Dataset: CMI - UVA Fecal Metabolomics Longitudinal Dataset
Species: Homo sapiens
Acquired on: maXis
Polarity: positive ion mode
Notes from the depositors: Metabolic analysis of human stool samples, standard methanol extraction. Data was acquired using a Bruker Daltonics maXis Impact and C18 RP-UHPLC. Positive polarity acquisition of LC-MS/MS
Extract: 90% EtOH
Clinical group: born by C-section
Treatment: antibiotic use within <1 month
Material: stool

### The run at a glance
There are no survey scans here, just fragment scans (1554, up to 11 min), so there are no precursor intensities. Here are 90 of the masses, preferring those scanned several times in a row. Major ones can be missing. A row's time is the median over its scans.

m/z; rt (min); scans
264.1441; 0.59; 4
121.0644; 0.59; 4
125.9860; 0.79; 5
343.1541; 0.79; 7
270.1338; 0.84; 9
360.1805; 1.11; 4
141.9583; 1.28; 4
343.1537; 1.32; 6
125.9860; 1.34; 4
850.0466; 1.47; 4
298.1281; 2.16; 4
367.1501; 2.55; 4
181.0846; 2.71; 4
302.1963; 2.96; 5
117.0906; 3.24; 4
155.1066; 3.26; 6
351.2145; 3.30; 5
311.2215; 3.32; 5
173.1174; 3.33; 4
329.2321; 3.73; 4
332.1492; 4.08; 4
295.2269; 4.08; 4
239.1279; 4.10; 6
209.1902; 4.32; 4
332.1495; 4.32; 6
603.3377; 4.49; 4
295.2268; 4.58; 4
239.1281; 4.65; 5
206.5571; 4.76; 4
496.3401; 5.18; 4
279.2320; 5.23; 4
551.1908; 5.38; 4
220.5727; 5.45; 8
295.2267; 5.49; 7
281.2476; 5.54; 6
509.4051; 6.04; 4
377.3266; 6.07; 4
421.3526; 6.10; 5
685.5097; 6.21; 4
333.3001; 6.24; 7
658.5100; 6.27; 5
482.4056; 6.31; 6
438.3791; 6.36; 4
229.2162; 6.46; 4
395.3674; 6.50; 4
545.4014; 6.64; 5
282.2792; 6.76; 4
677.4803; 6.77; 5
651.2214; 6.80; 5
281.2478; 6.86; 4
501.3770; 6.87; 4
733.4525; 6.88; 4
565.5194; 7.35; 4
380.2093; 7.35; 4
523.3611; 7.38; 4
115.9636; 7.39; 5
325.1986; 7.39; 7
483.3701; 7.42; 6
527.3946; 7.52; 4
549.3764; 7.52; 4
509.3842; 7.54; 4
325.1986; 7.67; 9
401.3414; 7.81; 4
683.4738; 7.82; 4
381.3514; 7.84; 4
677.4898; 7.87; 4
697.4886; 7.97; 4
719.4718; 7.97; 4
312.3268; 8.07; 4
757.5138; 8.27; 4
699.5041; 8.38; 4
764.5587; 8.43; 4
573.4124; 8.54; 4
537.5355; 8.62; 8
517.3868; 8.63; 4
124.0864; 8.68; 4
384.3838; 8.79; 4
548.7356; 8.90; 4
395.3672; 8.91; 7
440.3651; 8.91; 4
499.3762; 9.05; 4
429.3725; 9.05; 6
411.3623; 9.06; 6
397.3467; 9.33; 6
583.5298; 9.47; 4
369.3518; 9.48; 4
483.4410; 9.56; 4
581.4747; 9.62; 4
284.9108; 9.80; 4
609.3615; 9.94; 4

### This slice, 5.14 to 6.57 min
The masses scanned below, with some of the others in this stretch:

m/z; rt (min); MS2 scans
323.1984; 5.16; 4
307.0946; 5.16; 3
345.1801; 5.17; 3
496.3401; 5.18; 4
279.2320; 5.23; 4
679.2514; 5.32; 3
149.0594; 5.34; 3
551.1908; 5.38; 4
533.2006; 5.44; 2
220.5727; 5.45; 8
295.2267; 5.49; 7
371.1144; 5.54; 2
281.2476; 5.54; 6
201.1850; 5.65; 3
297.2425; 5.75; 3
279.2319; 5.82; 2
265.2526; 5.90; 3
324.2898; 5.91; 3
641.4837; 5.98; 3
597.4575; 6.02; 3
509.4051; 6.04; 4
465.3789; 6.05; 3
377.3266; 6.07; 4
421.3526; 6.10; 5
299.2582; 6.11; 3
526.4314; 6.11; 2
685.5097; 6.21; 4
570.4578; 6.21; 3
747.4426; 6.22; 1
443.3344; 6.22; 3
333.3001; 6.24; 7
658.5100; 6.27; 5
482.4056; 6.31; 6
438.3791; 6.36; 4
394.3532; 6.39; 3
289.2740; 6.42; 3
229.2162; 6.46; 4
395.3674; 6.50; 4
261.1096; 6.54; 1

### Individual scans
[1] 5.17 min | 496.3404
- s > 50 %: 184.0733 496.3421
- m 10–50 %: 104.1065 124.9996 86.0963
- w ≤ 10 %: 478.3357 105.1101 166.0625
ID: LPC 16:0, C24H50NO7P, [M+H]+; lysophosphatidylcholine by its class-specific fragments.
Fragment ions:
86.0963: C5H12N+
104.1065: C5H14NO+
124.9996: C2H6O4P+
166.0625: C5H13NO3P+
184.0733: C5H15NO4P+
496.3421: C24H51NO7P+ precursor

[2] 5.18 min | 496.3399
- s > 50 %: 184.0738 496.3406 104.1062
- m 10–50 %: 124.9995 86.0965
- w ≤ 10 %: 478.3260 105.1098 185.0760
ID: Fragments are those of a lysophosphatidylcholine. Mass fits LPC 16:0, C24H50NO7P, as [M+H]+.
Fragment ions:
86.0965: C5H12N+
104.1062: C5H14NO+
124.9995: C2H6O4P+
184.0738: C5H15NO4P+
496.3406: C24H51NO7P+ precursor

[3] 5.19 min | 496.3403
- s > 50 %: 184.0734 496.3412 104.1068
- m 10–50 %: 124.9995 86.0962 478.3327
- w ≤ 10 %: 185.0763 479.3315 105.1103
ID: Fragments are those of a lysophosphatidylcholine. Mass fits LPC 16:0, C24H50NO7P, as [M+H]+. Branching and the place of the chain on the backbone are not determined.
Fragment ions:
86.0962: C5H12N+
104.1068: C5H14NO+
124.9995: C2H6O4P+
184.0734: C5H15NO4P+
496.3412: C24H51NO7P+ precursor

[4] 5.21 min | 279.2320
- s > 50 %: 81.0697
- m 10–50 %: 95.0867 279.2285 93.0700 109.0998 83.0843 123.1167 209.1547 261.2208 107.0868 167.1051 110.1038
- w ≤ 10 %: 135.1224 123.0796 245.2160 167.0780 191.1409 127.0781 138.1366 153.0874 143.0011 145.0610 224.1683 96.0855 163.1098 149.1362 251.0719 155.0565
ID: Composition C18H31O2+; not identified further. Estimated probability 1.00.
Fragment ions:
81.0697: C6H9+
93.0700: C7H9+
123.0796: C8H11O+
123.1167: C9H15+
261.2208: C18H29O+ (loss of H2O)
279.2285: C18H31O2+ precursor

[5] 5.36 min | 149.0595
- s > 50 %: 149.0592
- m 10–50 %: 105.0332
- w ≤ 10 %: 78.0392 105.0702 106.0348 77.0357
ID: Composition C9H9O2+; not identified further. Estimated probability 1.00.
Possible structures (probability):
Cinnamic acid, O=C(O)C=Cc1ccccc1 as [M+H]+: 0.12
Vinyl benzoate, C=COC(=O)c1ccccc1 as [M+H]+: 0.08
2-Hydroxyethyl benzoate, O=C(OCCO)c1ccccc1 as [M+H-H2O]+: 0.05
2-phenyl-1,3-dioxolan-2-ol, OC1(c2ccccc2)OCCO1 as [M+H-H2O]+: 0.03
none of these: 0.72
Fragment ions:
105.0332: C7H5O+ (loss of C2H4O)
105.0702: C8H9+ (loss of CO2)
149.0592: C9H9O2+ precursor

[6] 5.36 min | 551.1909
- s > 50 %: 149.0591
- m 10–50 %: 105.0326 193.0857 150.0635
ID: Composition C30H31O10+; not identified further. Estimated probability 0.99. Likely class: Benzene and substituted derivatives.
Fragment ions:
105.0326: C7H5O+
149.0591: C9H9O2+
193.0857: C11H13O3+

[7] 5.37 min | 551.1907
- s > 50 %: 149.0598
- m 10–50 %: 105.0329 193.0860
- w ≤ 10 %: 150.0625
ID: Composition C30H31O10+; not identified further. Estimated probability 0.99. Likely class: Benzene and substituted derivatives.
Fragment ions:
105.0329: C7H5O+
149.0598: C9H9O2+
193.0860: C11H13O3+

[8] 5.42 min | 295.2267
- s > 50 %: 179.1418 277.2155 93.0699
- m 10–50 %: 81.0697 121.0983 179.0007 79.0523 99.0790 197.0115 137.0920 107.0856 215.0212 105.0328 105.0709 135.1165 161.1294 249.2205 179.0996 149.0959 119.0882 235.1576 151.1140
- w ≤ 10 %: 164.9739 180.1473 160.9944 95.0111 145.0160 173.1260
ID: Composition C18H31O3+; not identified further. Estimated probability 1.00.
Fragment ions:
81.0697: C6H9+
93.0699: C7H9+
105.0328: C7H5O+
107.0856: C8H11+
135.1165: C10H15+
149.0959: C10H13O+
179.1418: C12H19O+
249.2205: C17H29O+ (loss of CH2O2)
277.2155: C18H29O2+ (loss of H2O)

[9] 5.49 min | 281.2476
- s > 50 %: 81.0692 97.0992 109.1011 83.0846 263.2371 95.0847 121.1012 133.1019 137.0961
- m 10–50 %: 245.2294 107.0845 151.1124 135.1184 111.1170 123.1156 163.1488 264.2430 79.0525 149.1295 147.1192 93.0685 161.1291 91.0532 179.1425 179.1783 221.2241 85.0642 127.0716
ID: Composition C18H33O2+; not identified further. Estimated probability 1.00.
Fragment ions:
81.0692: C6H9+
83.0846: C6H11+
85.0642: C5H9O+
91.0532: C7H7+
95.0847: C7H11+
107.0845: C8H11+
109.1011: C8H13+
111.1170: C8H15+
121.1012: C9H13+
123.1156: C9H15+
137.0961: C9H13O+
179.1425: C12H19O+
179.1783: C13H23+
263.2371: C18H31O+ (loss of H2O)

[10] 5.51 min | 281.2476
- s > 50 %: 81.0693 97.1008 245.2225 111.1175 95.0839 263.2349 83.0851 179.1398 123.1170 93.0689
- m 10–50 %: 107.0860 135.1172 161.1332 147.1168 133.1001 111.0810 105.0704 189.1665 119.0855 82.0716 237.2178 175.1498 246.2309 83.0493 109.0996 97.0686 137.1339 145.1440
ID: Composition C18H33O2+; not identified further. Estimated probability 1.00.
Fragment ions:
81.0693: C6H9+
83.0493: C5H7O+
83.0851: C6H11+
93.0689: C7H9+
97.1008: C7H13+
105.0704: C8H9+
107.0860: C8H11+
111.0810: C7H11O+
111.1175: C8H15+
119.0855: C9H11+
123.1170: C9H15+
133.1001: C10H13+
135.1172: C10H15+
147.1168: C11H15+

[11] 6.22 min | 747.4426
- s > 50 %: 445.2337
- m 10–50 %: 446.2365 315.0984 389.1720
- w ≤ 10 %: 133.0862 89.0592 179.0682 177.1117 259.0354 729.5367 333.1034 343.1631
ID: By mass alone: 133.0862 C6H13O3+, 89.0592 C4H9O2+. No confident formula. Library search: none.

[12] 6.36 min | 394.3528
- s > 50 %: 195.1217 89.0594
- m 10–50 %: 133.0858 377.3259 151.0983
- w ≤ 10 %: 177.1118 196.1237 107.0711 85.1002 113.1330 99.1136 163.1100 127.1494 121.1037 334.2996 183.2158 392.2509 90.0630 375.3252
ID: Likely formula C21H44O5 ([M+NH4]+, ion C21H48NO5+). Estimated probability 0.93.
Fragment ions:
85.1002: C6H13+
113.1330: C8H17+
195.1217: C8H19O5+
377.3259: C21H45O5+ (loss of NH3)

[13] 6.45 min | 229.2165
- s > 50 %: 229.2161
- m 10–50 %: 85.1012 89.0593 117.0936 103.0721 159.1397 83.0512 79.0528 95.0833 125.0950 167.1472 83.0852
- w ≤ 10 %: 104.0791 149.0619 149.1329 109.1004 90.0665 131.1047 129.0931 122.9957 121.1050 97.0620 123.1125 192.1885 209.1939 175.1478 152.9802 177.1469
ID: Composition C14H29O2+; not identified further. This scan alone may not settle the call.

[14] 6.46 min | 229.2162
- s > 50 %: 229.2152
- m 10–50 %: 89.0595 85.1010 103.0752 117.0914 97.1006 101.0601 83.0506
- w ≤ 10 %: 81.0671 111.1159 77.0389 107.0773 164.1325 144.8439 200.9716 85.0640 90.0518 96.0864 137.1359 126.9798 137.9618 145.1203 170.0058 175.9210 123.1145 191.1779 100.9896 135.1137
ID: Likely formula C14H28O2 ([M+H]+, ion C14H29O2+). Estimated probability 0.87.
Possible structures for C14H28O2 [M+H]+ (probability):
Ethyl dodecanoate, CCCCCCCCCCCC(=O)OCC: 0.25
Dodecyl acetate, CCCCCCCCCCCCOC(C)=O: 0.09
Methyl tridecanoate, CCCCCCCCCCCCC(=O)OC: 0.06
7,11-dimethyldodecanoic acid, CC(C)CCCC(C)CCCCCC(=O)O: 0.05
Myristic acid, CCCCCCCCCCCCCC(=O)O: 0.04
none of these: 0.51
Fragment ions:
85.0640: C5H9O+
85.1010: C6H13+
97.1006: C7H13+
101.0601: C5H9O2+
103.0752: C5H11O2+
111.1159: C8H15+
117.0914: C6H13O2+
229.2152: C14H29O2+ precursor

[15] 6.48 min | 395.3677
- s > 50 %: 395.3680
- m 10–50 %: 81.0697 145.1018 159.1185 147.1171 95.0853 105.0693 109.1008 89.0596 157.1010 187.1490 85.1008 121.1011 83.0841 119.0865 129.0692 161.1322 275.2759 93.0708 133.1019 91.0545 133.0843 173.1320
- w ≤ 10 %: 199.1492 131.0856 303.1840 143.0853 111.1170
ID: Best ion formula, uncertain: C29H47+. Estimated probability 0.88.
Possible structures (probability):
Ikshusterol, CCC(CCC(C)C1CCC2C3C(O)C=C4CC(O)CCC4(C)C3CCC12C)C(C)C as [M+H-2H2O]+: 0.19
Stigmast-4-ene-3,6-diol, CCC(CCC(C)C1CCC2C3CC(O)C4=CC(O)CCC4(C)C3CCC12C)C(C)C as [M+H-2H2O]+: 0.04
CCC(CCC(C)C1CCC2C3C=CC4=CC=CCC4(C)C3CCC12C)C(C)C as [M+H]+: 0.04
none of these: 0.73
Fragment ions:
81.0697: C6H9+
85.1008: C6H13+
91.0545: C7H7+
95.0853: C7H11+
105.0693: C8H9+
109.1008: C8H13+
111.1170: C8H15+
121.1011: C9H13+
129.0692: C10H9+
131.0856: C10H11+
133.1019: C10H13+
143.0853: C11H11+
145.1018: C11H13+
147.1171: C11H15+
157.1010: C12H13+
161.1322: C12H17+
173.1320: C13H17+
395.3680: C29H47+ precursor

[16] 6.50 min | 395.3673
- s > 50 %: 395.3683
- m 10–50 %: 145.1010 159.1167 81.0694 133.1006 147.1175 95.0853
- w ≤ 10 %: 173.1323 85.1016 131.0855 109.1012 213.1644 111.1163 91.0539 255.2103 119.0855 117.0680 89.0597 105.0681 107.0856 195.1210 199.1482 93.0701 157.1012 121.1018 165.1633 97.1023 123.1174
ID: Best ion formula, uncertain: C29H47+. Estimated probability 0.88. Likely class: Steroids and steroid derivatives.
Possible structures (probability):
Ikshusterol, CCC(CCC(C)C1CCC2C3C(O)C=C4CC(O)CCC4(C)C3CCC12C)C(C)C as [M+H-2H2O]+: 0.19
Stigmast-4-ene-3,6-diol, CCC(CCC(C)C1CCC2C3CC(O)C4=CC(O)CCC4(C)C3CCC12C)C(C)C as [M+H-2H2O]+: 0.04
CCC(CCC(C)C1CCC2C3C=CC4=CC=CCC4(C)C3CCC12C)C(C)C as [M+H]+: 0.04
none of these: 0.73
Fragment ions:
81.0694: C6H9+
85.1016: C6H13+
91.0539: C7H7+
93.0701: C7H9+
95.0853: C7H11+
107.0856: C8H11+
109.1012: C8H13+
111.1163: C8H15+
119.0855: C9H11+
121.1018: C9H13+
123.1174: C9H15+
131.0855: C10H11+
133.1006: C10H13+
145.1010: C11H13+
157.1012: C12H13+
159.1167: C12H15+
165.1633: C12H21+
173.1323: C13H17+
199.1482: C15H19+
255.2103: C19H27+
395.3683: C29H47+ precursor

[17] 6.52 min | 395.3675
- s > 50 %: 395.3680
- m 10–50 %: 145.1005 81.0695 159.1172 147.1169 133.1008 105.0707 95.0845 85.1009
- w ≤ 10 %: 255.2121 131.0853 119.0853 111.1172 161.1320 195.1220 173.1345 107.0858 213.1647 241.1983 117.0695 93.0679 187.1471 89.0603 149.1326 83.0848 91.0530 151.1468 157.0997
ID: Best ion formula, uncertain: C29H47+. Estimated probability 0.88. Likely class: Steroids and steroid derivatives.
Possible structures (probability):
Ikshusterol, CCC(CCC(C)C1CCC2C3C(O)C=C4CC(O)CCC4(C)C3CCC12C)C(C)C as [M+H-2H2O]+: 0.19
Stigmast-4-ene-3,6-diol, CCC(CCC(C)C1CCC2C3CC(O)C4=CC(O)CCC4(C)C3CCC12C)C(C)C as [M+H-2H2O]+: 0.04
CCC(CCC(C)C1CCC2C3C=CC4=CC=CCC4(C)C3CCC12C)C(C)C as [M+H]+: 0.04
none of these: 0.73
Fragment ions:
81.0695: C6H9+
83.0848: C6H11+
85.1009: C6H13+
95.0845: C7H11+
107.0858: C8H11+
111.1172: C8H15+
117.0695: C9H9+
119.0853: C9H11+
131.0853: C10H11+
133.1008: C10H13+
145.1005: C11H13+
147.1169: C11H15+
149.1326: C11H17+
159.1172: C12H15+
161.1320: C12H17+
187.1471: C14H19+
395.3680: C29H47+ precursor

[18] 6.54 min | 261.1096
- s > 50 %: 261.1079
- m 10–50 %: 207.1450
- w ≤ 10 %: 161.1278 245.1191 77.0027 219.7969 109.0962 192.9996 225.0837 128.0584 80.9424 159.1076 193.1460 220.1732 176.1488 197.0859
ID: Best ion formula, uncertain: C13H18NaO4+. This scan alone may not settle the call.

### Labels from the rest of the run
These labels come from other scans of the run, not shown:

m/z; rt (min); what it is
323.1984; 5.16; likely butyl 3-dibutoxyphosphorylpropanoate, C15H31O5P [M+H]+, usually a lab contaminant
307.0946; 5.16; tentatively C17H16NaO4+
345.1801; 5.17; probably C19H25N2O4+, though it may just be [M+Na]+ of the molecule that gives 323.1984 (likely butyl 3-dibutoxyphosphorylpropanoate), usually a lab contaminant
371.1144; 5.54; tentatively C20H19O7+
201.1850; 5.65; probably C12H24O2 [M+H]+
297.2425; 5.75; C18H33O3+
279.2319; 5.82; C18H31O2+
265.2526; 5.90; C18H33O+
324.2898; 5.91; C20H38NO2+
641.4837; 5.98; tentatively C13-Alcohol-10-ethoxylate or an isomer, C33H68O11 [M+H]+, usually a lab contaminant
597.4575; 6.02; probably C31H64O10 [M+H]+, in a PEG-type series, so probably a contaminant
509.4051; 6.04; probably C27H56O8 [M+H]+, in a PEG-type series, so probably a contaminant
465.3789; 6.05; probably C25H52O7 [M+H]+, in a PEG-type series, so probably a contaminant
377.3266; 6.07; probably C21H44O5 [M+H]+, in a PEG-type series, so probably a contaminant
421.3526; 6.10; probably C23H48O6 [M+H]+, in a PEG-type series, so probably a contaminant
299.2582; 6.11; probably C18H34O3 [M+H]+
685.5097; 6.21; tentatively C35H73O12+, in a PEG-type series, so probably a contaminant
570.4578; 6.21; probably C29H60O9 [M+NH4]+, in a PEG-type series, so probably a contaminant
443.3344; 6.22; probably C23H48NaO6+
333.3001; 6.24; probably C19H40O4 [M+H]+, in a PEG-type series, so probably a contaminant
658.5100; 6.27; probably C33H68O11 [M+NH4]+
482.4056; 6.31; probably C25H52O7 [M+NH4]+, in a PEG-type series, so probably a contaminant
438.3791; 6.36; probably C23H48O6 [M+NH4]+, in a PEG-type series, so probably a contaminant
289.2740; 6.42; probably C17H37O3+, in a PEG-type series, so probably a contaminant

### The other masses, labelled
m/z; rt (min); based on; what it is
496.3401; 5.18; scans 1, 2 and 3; LPC 16:0, C24H50NO7P [M+H]+
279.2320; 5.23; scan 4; C18H31O2+
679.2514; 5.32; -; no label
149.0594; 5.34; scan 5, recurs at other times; C9H9O2+ (perhaps background, or a peak's tail)
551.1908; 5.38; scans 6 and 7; C30H31O10+
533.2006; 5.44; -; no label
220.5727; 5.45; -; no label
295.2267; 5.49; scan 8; C18H31O3+
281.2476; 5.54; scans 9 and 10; C18H33O2+
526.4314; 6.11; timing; probably [M+NH4]+ of the molecule that gives 509.4051 (C27H56O8), in a PEG-type series, so probably a contaminant
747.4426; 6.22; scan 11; no label
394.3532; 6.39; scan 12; probably C21H44O5 [M+NH4]+, in a PEG-type series, so probably a contaminant
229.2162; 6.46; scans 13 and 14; probably C14H28O2 [M+H]+
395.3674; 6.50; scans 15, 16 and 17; tentatively C29H47+
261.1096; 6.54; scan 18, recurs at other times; tentatively C13H18NaO4+ (perhaps background, or a peak's tail)

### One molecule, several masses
- At 6.04 min, 2 masses probably come from one molecule, C27H56O8, in a PEG-type series, so probably a contaminant: 509.4051 [M+H]+ and 526.4314 [M+NH4]+.